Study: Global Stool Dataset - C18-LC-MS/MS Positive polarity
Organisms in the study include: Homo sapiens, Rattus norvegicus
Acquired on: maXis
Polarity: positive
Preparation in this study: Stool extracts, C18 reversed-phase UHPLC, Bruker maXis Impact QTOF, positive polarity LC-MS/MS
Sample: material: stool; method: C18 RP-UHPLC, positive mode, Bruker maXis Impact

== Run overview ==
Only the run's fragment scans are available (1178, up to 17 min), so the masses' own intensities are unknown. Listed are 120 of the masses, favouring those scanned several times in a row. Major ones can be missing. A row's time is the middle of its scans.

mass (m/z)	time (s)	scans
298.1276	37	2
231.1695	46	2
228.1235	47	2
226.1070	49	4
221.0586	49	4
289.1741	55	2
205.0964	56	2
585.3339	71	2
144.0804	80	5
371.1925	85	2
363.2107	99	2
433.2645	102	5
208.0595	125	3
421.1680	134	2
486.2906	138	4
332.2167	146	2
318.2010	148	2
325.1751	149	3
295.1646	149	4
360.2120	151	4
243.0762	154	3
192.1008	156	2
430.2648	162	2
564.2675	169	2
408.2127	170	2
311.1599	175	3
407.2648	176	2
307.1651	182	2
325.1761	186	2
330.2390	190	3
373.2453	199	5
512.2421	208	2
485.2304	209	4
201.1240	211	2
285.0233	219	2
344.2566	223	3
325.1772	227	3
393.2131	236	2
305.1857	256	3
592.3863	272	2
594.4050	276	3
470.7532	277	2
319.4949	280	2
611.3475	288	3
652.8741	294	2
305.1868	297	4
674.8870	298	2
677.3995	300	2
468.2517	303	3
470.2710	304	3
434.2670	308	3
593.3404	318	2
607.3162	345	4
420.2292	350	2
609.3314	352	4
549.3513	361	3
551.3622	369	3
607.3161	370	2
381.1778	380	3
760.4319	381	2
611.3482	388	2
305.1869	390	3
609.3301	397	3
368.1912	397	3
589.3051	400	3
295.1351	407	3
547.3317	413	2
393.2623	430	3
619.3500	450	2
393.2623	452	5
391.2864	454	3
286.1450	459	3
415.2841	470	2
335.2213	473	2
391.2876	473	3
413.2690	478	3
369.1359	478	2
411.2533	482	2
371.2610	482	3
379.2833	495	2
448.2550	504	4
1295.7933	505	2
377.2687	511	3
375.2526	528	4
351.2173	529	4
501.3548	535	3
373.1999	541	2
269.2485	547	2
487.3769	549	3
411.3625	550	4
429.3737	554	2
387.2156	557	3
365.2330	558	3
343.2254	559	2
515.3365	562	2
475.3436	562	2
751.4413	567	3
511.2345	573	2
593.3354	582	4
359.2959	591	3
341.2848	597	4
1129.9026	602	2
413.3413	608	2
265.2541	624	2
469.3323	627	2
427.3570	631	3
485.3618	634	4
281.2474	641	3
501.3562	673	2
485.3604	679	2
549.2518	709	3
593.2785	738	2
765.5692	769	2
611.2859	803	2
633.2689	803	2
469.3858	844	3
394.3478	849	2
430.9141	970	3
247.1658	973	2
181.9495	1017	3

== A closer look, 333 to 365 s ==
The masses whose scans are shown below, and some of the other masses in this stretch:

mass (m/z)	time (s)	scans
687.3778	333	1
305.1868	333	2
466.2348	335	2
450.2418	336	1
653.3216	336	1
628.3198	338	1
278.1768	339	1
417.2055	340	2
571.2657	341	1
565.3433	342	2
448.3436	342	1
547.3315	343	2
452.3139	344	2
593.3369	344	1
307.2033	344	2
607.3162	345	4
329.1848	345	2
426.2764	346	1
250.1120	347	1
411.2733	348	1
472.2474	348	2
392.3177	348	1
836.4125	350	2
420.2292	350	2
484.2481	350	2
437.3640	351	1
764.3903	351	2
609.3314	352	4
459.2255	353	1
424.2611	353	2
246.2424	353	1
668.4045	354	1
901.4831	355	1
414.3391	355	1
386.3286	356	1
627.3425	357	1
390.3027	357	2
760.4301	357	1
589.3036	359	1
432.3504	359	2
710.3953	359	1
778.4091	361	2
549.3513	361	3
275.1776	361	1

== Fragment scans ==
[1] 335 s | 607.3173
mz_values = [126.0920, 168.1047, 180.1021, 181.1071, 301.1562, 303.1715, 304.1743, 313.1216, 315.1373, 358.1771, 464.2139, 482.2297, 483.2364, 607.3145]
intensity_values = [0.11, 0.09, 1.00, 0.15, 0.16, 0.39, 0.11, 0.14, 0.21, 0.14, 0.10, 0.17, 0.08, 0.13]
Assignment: C33H43N4O7+; most likely C33H42N4O7 as [M+H]+. No structure assigned. Estimated probability 0.80. Class: Tetrapyrroles and derivatives. This scan alone may not settle the call.
Assigned peaks: 126.0920 C7H12NO+; 180.1021 C10H14NO2+; 464.2139 C26H30N3O5+; 483.2364 C28H35O7+; 607.3145 precursor

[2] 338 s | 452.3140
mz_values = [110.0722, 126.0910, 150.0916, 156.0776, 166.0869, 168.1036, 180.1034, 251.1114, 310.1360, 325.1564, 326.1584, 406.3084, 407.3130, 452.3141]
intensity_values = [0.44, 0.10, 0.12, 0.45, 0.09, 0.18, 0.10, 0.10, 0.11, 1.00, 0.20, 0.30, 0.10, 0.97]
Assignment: C24H42N3O5+; most likely C24H41N3O5 as [M+H]+. No structure assigned. Estimated probability 0.89. Class: Carboxylic acids and derivatives. This scan alone may not settle the call.
Assigned peaks: 110.0722 C5H8N3+; 126.0910 C7H12NO+; 150.0916 C9H12NO+; 156.0776 C6H10N3O2+; 166.0869 C9H12NO2+; 168.1036 C9H14NO2+; 180.1034 C10H14NO2+; 406.3084 C23H40N3O3+ (CH2O2 lost); 452.3141 precursor
Candidates for C24H41N3O5 [M+H]+, with the chance of each: 0.11 O=C(O)CCCCCCCCCCCCCCCCC(=O)NC(Cc1cnc[nH]1)C(=O)O (in silico); 0.04 O=C(CCCCCCCC1OC1CCCCCCCCO)NC(Cc1cnc[nH]1)C(=O)O (in silico); 0.85 none of these

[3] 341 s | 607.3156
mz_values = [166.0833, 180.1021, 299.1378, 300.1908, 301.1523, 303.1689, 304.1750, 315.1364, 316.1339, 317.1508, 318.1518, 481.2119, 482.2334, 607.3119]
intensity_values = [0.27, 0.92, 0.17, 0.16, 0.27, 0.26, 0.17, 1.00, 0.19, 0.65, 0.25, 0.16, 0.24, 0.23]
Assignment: C33H43N4O7+; most likely C33H42N4O7 as [M+H]+. No structure assigned. Estimated probability 0.83. Class: Tetrapyrroles and derivatives. This scan alone may not settle the call.
Assigned peaks: 166.0833 C4H12N3O4+; 180.1021 C10H14NO2+; 300.1908 C14H26N3O4+; 304.1750 C14H26NO6+; 316.1339 C21H18NO2+; 607.3119 precursor

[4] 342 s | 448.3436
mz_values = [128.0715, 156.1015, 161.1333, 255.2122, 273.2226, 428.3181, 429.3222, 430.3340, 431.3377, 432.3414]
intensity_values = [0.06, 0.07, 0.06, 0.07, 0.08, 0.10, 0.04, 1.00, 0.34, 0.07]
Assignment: Ion formula C27H46NO4+; adduct and structure open. Estimated probability 1.00. Class: Steroids and steroid derivatives.
Assigned peaks: 128.0715 C6H10NO2+; 156.1015 C8H14NO2+; 161.1333 C12H17+; 255.2122 C19H27+; 273.2226 C19H29O+; 430.3340 C27H44NO3+ (H2O lost)

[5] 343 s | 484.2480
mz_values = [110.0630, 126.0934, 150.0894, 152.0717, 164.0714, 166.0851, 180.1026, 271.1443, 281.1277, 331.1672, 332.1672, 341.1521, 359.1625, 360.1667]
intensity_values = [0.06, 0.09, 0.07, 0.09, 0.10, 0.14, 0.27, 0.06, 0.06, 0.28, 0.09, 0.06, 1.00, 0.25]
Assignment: Tentative composition C26H34N3O6+. Estimated probability 0.66.
Assigned peaks: 152.0717 C8H10NO2+; 164.0714 C9H10NO2+; 166.0851 C9H12NO2+; 180.1026 C10H14NO2+; 271.1443 C16H19N2O2+; 281.1277 C17H17N2O2+; 332.1672 C22H22NO2+

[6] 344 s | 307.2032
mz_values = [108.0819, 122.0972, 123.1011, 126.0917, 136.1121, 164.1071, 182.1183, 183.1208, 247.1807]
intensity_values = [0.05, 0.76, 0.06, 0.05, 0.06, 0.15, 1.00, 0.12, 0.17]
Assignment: Tentative composition C17H27N2O3+. Estimated probability 0.51.
Assigned peaks: 108.0819 C7H10N+; 122.0972 C8H12N+; 126.0917 C7H12NO+; 136.1121 C9H14N+; 164.1071 C10H14NO+; 182.1183 C10H16NO2+; 247.1807 C15H23N2O+ (C2H4O2 lost)

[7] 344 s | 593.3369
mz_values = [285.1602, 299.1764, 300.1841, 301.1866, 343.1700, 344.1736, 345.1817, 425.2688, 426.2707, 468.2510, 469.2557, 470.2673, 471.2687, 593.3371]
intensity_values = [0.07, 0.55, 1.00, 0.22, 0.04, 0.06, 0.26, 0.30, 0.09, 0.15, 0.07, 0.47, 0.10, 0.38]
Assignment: Tentative composition C33H45N4O6+. Estimated probability 0.73. Class: Tetrapyrroles and derivatives. This scan alone may not settle the call.
Assigned peaks: 285.1602 C17H21N2O2+; 343.1700 C24H23O2+; 593.3371 precursor
Candidates for C33H44N4O6 [M+H]+, with the chance of each: 0.11 CCC1=C(C)C(CC2=NC(=Cc3[nH]c(CC4NC(=O)C(C)C4CC)c(C)c3CCC(=O)O)C(CCC(=O)O)=C2C)NC1=O (in silico); 0.89 none of these

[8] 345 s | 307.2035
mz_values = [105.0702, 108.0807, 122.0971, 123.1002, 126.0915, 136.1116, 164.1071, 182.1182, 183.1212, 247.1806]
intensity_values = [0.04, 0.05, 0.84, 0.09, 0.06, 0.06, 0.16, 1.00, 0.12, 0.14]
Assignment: Tentative composition C17H27N2O3+. Estimated probability 0.51.
Assigned peaks: 105.0702 C8H9+; 108.0807 C7H10N+; 122.0971 C8H12N+; 126.0915 C7H12NO+; 136.1116 C9H14N+; 164.1071 C10H14NO+; 182.1182 C10H16NO2+; 247.1806 C15H23N2O+ (C2H4O2 lost)

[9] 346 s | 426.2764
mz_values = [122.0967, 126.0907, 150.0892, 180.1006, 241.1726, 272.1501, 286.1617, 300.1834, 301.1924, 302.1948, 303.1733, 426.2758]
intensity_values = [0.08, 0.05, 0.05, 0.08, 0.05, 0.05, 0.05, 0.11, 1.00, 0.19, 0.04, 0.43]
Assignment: Tentative composition C25H36N3O3+. Estimated probability 0.69.
Assigned peaks: 122.0967 C8H12N+; 126.0907 C7H12NO+; 150.0892 C4H12N3O3+; 180.1006 C10H14NO2+; 241.1726 C16H21N2+; 426.2758 precursor

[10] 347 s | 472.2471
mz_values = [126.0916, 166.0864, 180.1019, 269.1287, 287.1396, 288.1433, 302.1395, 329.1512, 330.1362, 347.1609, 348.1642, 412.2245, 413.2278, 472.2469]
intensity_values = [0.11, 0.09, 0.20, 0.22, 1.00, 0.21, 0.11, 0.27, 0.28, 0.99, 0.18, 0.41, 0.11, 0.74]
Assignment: C25H34N3O6+; most likely C25H33N3O6 as [M+H]+. No structure assigned. Estimated probability 0.91. Class: Tetrapyrroles and derivatives.
Assigned peaks: 126.0916 C7H12NO+; 166.0864 C9H12NO2+; 180.1019 C10H14NO2+; 269.1287 C16H17N2O2+; 287.1396 C16H19N2O3+; 302.1395 C17H20NO4+; 330.1362 C18H20NO5+; 412.2245 C23H30N3O4+ (C2H4O2 lost); 472.2469 precursor

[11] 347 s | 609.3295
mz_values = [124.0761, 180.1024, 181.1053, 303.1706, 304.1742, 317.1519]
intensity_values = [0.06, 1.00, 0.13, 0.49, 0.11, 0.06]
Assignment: C33H45N4O7+; most likely C33H44N4O7 as [M+H]+. No structure assigned. Estimated probability 0.86. Class: Tetrapyrroles and derivatives.
Assigned peaks: 124.0761 C7H10NO+; 180.1024 C10H14NO2+; 303.1706 C17H23N2O3+

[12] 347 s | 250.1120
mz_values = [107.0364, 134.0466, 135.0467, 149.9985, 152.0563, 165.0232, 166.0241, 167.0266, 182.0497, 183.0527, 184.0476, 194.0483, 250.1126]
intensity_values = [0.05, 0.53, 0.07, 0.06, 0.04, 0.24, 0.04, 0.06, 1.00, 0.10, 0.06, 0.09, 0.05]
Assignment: C11H16N5S+; most likely C11H15N5S as [M+H]+. No structure assigned. Estimated probability 0.96. Class: Imidazopyrimidines.
Assigned peaks: 107.0364 C4H3N4+; 134.0466 C5H4N5+; 165.0232 C6H5N4S+ (C5H11N lost); 182.0497 C6H8N5S+ (C5H8 lost); 194.0483 C7H8N5S+ (C4H8 lost); 250.1126 precursor
Candidates for C11H15N5S [M+H]+, with the chance of each: 0.34 N-(3-methylbut-2-enyl)-2-methylsulfanyl-7H-purin-6-amine, CSc1nc(NCC=C(C)C)c2[nH]cnc2n1; 0.66 none of these

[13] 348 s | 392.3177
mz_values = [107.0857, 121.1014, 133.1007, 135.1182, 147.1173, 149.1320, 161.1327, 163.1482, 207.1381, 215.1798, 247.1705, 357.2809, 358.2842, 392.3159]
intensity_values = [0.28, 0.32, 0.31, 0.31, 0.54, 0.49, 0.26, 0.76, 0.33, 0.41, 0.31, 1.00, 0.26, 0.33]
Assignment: Tentative composition C24H42NO3+. This scan alone may not settle the call. Estimated probability 0.85.
Assigned peaks: 107.0857 C8H11+; 121.1014 C9H13+; 133.1007 C10H13+; 135.1182 C10H15+; 147.1173 C11H15+; 149.1320 C11H17+; 161.1327 C12H17+; 163.1482 C12H19+; 207.1381 C13H19O2+; 215.1798 C16H23+; 247.1705 C16H23O2+; 357.2809 C24H37O2+ (H2O + NH3 lost); 392.3159 precursor

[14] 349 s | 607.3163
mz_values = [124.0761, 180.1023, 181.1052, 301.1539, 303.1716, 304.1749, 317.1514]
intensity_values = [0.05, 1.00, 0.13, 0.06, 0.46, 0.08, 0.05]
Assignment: Tentative composition C33H43N4O7+. Estimated probability 0.89. Class: Tetrapyrroles and derivatives.
Assigned peaks: 124.0761 C7H10NO+; 180.1023 C10H14NO2+

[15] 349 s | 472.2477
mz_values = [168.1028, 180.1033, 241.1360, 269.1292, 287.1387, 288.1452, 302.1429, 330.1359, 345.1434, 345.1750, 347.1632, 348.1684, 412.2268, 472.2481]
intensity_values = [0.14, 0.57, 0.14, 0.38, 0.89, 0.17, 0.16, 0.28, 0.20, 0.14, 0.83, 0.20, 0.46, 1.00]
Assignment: C25H34N3O6+; most likely C25H33N3O6 as [M+H]+. No structure assigned. Estimated probability 0.86. Class: Tetrapyrroles and derivatives. This scan alone may not settle the call.
Assigned peaks: 168.1028 C9H14NO2+; 180.1033 C10H14NO2+; 241.1360 C15H17N2O+; 269.1292 C16H17N2O2+; 287.1387 C16H19N2O3+; 288.1452 C13H22NO6+; 330.1359 C18H20NO5+; 345.1434 C18H21N2O5+; 412.2268 C23H30N3O4+ (C2H4O2 lost); 472.2481 precursor

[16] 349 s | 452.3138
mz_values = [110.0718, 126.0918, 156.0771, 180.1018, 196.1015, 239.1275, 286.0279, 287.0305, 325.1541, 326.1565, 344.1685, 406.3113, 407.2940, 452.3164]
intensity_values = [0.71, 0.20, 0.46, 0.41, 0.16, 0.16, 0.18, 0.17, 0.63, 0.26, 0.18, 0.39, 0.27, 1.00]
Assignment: Tentative composition C24H42N3O5+. This scan alone may not settle the call.

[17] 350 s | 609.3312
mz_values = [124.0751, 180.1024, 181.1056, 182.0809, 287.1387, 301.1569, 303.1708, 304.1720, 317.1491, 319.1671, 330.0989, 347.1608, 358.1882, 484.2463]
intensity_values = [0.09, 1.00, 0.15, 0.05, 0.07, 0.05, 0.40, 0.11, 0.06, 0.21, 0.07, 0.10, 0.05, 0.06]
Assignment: C33H45N4O7+; most likely C33H44N4O7 as [M+H]+. No structure assigned. Estimated probability 0.82. Class: Tetrapyrroles and derivatives.
Assigned peaks: 124.0751 C7H10NO+; 180.1024 C10H14NO2+; 182.0809 C9H12NO3+; 287.1387 C16H19N2O3+; 303.1708 C17H23N2O3+; 330.0989 C17H16NO6+

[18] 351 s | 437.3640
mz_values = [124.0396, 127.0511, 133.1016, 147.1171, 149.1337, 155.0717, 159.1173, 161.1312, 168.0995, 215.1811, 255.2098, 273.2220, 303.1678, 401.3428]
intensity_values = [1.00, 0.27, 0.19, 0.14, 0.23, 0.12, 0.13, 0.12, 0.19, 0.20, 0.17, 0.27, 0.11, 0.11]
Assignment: Neutral losses: 2 H2O to 401.3428. Small ions: 159.1173 C12H15+, 149.1337 C11H17+, 133.1016 C10H13+. No formula scored well. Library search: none.

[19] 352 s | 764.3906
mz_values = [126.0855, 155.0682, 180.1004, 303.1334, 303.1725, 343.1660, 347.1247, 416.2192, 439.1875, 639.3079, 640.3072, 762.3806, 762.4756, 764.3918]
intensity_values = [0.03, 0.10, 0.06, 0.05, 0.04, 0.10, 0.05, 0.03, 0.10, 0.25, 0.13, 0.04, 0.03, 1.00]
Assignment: No formula scored well. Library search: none.

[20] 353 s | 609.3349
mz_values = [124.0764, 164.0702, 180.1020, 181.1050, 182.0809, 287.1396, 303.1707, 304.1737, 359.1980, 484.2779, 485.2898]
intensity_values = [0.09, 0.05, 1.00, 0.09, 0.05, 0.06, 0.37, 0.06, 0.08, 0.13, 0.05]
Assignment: C33H45N4O7+; most likely C33H44N4O7 as [M+H]+. No structure assigned. Estimated probability 0.83. Class: Tetrapyrroles and derivatives.
Assigned peaks: 124.0764 C7H10NO+; 164.0702 C9H10NO2+; 180.1020 C10H14NO2+; 182.0809 C9H12NO3+; 287.1396 C16H19N2O3+; 303.1707 C17H23N2O3+; 484.2779 C27H38N3O5+

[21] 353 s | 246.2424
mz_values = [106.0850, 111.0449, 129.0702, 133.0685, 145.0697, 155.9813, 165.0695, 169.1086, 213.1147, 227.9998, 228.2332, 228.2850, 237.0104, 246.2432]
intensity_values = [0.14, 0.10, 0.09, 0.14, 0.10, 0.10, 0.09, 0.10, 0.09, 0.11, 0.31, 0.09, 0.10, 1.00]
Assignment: Tentative composition C14H32NO2+.

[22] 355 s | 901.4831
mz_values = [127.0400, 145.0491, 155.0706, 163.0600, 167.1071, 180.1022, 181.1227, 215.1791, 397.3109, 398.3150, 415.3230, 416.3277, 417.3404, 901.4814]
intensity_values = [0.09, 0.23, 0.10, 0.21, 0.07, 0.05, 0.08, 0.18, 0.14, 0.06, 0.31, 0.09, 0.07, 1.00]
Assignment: Tentative composition C45H73O18+. Estimated probability 0.58.
Assigned peaks: 127.0400 C6H7O3+; 145.0491 C6H9O4+; 155.0706 C8H11O3+; 163.0600 C6H11O5+; 167.1071 C10H15O2+; 181.1227 C11H17O2+; 215.1791 C16H23+; 397.3109 C27H41O2+; 415.3230 C27H43O3+; 417.3404 C27H45O3+; 901.4814 precursor
Candidates for C45H72O18 [M+H]+, with the chance of each: 0.10 CC1CCC2(OC1)OC1CC3C4CC=C5CC(OC6OC(CO)C(OC7OC(CO)C(O)C(O)C7OC7OC(CO)C(O)C(O)C7O)C(O)C6O)CCC5(C)C4CCC3(C)C1C2C; 0.06 CC1CCC2(OC1)OC1CC3C4CC=C5CC(OC6OC(CO)C(OC7OC(CO)C(O)C(OC8C(CO)OC(O)C(O)C8O)C7O)C(O)C6O)CCC5(C)C4CCC3(C)C1C2C; 0.04 schidigera-saponin A3, C=C1CCC2(OC1)OC1CC3C4CCC5CC(OC6OC(CO)C(O)C(OC7OC(CO)C(O)C(O)C7O)C6OC6OC(CO)C(O)C(O)C6O)CCC5(C)C4CCC3(C)C1C2C; 0.80 none of these

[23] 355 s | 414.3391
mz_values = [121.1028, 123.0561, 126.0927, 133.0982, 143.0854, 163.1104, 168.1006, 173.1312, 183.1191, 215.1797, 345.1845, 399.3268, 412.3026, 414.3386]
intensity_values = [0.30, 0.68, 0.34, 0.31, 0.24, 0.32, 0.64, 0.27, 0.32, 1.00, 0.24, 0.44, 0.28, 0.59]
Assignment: Tentative composition C27H44NO2+. Much of the strong signal is not assigned to this ion.

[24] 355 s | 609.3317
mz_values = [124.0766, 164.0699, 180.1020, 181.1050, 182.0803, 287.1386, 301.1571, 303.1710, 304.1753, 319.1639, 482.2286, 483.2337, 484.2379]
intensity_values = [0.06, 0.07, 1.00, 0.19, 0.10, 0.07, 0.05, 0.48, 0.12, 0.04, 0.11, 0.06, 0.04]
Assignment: C33H45N4O7+; most likely C33H44N4O7 as [M+H]+. No structure assigned. Estimated probability 0.84. Class: Tetrapyrroles and derivatives.
Assigned peaks: 124.0766 C7H10NO+; 164.0699 C9H10NO2+; 180.1020 C10H14NO2+; 182.0803 C9H12NO3+; 287.1386 C16H19N2O3+; 303.1710 C17H23N2O3+; 483.2337 C28H35O7+; 484.2379 C27H34NO7+

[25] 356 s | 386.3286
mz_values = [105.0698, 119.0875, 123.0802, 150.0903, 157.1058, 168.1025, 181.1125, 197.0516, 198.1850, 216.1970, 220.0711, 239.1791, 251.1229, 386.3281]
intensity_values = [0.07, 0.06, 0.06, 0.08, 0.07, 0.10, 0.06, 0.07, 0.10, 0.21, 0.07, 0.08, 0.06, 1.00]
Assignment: Tentative composition C22H44NO4+. This scan alone may not settle the call.

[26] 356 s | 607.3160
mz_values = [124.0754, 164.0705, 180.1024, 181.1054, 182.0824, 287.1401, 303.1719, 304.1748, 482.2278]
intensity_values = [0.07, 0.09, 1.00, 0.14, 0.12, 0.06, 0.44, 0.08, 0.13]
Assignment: C33H43N4O7+; most likely C33H42N4O7 as [M+H]+. No structure assigned. Estimated probability 0.88. Class: Tetrapyrroles and derivatives.
Assigned peaks: 124.0754 C7H10NO+; 164.0705 C9H10NO2+; 180.1024 C10H14NO2+; 182.0824 C9H12NO3+

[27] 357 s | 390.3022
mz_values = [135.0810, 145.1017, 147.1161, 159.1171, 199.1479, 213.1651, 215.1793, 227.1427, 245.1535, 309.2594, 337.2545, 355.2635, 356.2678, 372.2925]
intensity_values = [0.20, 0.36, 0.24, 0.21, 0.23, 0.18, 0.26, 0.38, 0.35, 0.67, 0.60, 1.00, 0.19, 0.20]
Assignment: Ion formula C24H40NO3+; adduct and structure open. Estimated probability 0.98. Class: Steroids and steroid derivatives.
Assigned peaks: 135.0810 C9H11O+; 145.1017 C11H13+; 147.1161 C11H15+; 159.1171 C12H15+; 199.1479 C15H19+; 213.1651 C16H21+; 215.1793 C16H23+; 245.1535 C16H21O2+; 309.2594 C23H33+; 337.2545 C24H33O+ (2 H2O + NH3 lost); 355.2635 C24H35O2+ (H2O + NH3 lost); 372.2925 C24H38NO2+ (H2O lost)

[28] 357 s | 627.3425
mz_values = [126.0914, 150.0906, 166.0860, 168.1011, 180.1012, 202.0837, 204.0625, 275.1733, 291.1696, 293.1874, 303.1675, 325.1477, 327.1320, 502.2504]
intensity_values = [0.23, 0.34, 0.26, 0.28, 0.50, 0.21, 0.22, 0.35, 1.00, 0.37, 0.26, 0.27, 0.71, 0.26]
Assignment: Tentative composition C33H47N4O8+. This ion alone may not settle the call. Estimated probability 0.76.
Assigned peaks: 126.0914 C7H12NO+; 150.0906 C9H12NO+; 166.0860 C9H12NO2+; 168.1011 C9H14NO2+; 180.1012 C10H14NO2+; 204.0625 C6H10N3O5+; 502.2504 C26H36N3O7+

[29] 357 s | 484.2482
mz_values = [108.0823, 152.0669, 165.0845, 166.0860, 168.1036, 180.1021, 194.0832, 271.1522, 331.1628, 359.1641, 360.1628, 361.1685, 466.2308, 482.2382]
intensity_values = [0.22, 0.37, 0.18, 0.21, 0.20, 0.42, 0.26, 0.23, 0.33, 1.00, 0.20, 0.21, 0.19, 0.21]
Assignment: C26H34N3O6+; most likely C26H33N3O6 as [M+H]+. No structure assigned. This scan alone may not settle the call. Estimated probability 0.80.
Assigned peaks: 108.0823 C7H10N+; 152.0669 C3H10N3O4+; 166.0860 C9H12NO2+; 168.1036 C9H14NO2+; 180.1021 C10H14NO2+; 271.1522 C14H23O5+; 331.1628 C18H23N2O4+; 360.1628 C23H22NO3+; 466.2308 C26H32N3O5+ (H2O lost)

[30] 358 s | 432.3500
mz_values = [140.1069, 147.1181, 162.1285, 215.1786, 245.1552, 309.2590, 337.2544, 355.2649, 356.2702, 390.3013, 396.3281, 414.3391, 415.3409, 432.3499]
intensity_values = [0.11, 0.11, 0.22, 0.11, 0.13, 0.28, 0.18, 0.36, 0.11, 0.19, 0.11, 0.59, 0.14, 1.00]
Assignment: C27H46NO3+; most likely C27H45NO3 as [M+H]+. No structure assigned. Estimated probability 0.79. Class: Steroids and steroid derivatives.
Assigned peaks: 140.1069 C8H14NO+; 147.1181 C11H15+; 162.1285 C11H16N+; 215.1786 C16H23+; 245.1552 C16H21O2+; 337.2544 C24H33O+; 355.2649 C24H35O2+; 390.3013 C24H40NO3+ (C3H6 lost); 396.3281 C27H42NO+ (2 H2O lost); 414.3391 C27H44NO2+ (H2O lost); 432.3499 precursor
Candidates for C27H45NO3 [M+H]+, with the chance of each: 0.43 CC(C)NC(=O)CCC(C)C1CCC2C3CCC4CC(O)CCC4(C)C3CC(=O)C12C; 0.06 CC(C)NC1CC2C3CCC(C(C)CCC(=O)O)C3(C)CCC2C2(C)CCC(=O)CC12; 0.05 CC(C)NC1CCC2(C)C(CC(=O)C3C2CCC2(C)C(C(C)CCC(=O)O)CCC32)C1; 0.46 none of these

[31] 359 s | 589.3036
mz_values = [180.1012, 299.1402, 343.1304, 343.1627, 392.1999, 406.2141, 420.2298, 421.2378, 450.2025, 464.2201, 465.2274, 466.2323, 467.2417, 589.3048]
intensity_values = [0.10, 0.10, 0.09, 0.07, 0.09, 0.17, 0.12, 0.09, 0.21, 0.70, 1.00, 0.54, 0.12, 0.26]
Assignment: C33H41N4O6+; most likely C33H40N4O6 as [M+H]+. No structure assigned. Estimated probability 0.92. Class: Tetrapyrroles and derivatives.
Assigned peaks: 180.1012 C10H14NO2+; 465.2274 C28H33O6+; 466.2323 C26H32N3O5+; 589.3048 precursor
Candidates for C33H40N4O6 [M+H]+, with the chance of each: 0.14 CCC1=C(C)C(=CC2=NC(=Cc3[nH]c(CC4NC(=O)C(C)=C4CC)c(C)c3CCC(=O)O)C(CCC(=O)O)=C2C)NC1=O (in silico); 0.86 none of these

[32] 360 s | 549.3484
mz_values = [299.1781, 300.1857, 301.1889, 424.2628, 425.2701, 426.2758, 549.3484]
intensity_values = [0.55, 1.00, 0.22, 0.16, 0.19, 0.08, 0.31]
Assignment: C32H45N4O4+; most likely C32H44N4O4 as [M+H]+. No structure assigned. Estimated probability 0.81. Class: Tetrapyrroles and derivatives. This scan alone may not settle the call.
Assigned peaks: 425.2701 C27H37O4+; 549.3484 precursor

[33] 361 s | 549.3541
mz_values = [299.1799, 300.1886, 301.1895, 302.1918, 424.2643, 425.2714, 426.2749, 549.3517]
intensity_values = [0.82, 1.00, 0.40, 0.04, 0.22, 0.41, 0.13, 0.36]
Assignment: Tentative composition C30H49N2O7+. This ion alone may not settle the call. Estimated probability 0.50.
Assigned peaks: 425.2714 C27H37O4+; 549.3517 precursor

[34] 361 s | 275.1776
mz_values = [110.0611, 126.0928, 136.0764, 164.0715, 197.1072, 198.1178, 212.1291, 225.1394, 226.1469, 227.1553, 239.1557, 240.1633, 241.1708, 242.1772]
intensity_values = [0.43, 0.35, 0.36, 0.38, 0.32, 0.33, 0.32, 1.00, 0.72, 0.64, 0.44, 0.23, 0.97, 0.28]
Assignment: Reads as calcium adduct ion (CaC13H28N2Na+). Estimated probability 0.65.

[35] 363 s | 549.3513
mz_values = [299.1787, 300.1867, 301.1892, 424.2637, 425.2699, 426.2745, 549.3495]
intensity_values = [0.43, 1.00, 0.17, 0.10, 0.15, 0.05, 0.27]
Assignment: C32H45N4O4+; most likely C32H44N4O4 as [M+H]+. No structure assigned. This scan alone may not settle the call. Estimated probability 0.78.
Assigned peaks: 425.2699 C27H37O4+; 549.3495 precursor

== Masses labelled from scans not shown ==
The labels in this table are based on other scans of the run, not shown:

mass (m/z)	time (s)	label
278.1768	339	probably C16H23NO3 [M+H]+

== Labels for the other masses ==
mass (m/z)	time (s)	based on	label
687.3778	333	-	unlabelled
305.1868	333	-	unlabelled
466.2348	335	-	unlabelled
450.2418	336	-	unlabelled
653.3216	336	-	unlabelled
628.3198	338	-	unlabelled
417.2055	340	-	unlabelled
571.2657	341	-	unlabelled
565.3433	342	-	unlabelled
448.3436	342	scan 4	C27H46NO4+
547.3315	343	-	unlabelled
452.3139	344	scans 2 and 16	probably C24H41N3O5 [M+H]+
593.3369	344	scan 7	tentatively C33H45N4O6+
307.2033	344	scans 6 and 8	tentatively C17H27N2O3+
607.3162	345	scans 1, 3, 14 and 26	probably C33H42N4O7 [M+H]+
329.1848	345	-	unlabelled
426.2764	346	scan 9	tentatively C25H36N3O3+
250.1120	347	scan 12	probably C11H15N5S [M+H]+
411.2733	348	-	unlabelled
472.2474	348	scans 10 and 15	probably C25H33N3O6 [M+H]+
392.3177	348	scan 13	tentatively C24H42NO3+
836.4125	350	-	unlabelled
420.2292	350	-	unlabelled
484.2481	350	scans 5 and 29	probably C26H33N3O6 [M+H]+
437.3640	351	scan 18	unlabelled
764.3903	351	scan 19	unlabelled
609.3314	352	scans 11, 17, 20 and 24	probably C33H44N4O7 [M+H]+
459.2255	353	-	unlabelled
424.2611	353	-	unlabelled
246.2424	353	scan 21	tentatively C14H32NO2+
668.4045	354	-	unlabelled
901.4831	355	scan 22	tentatively C45H73O18+
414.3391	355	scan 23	tentatively C27H44NO2+ (the spectrum may be mixed)
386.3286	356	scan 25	tentatively C22H44NO4+
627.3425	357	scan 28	tentatively C33H47N4O8+
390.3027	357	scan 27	C24H40NO3+
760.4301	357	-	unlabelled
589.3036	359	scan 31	probably C33H40N4O6 [M+H]+
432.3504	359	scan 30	probably C27H45NO3 [M+H]+
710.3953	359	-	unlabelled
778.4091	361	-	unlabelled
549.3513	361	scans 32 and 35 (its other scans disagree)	probably C32H44N4O4 [M+H]+
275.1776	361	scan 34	probably a calcium adduct ion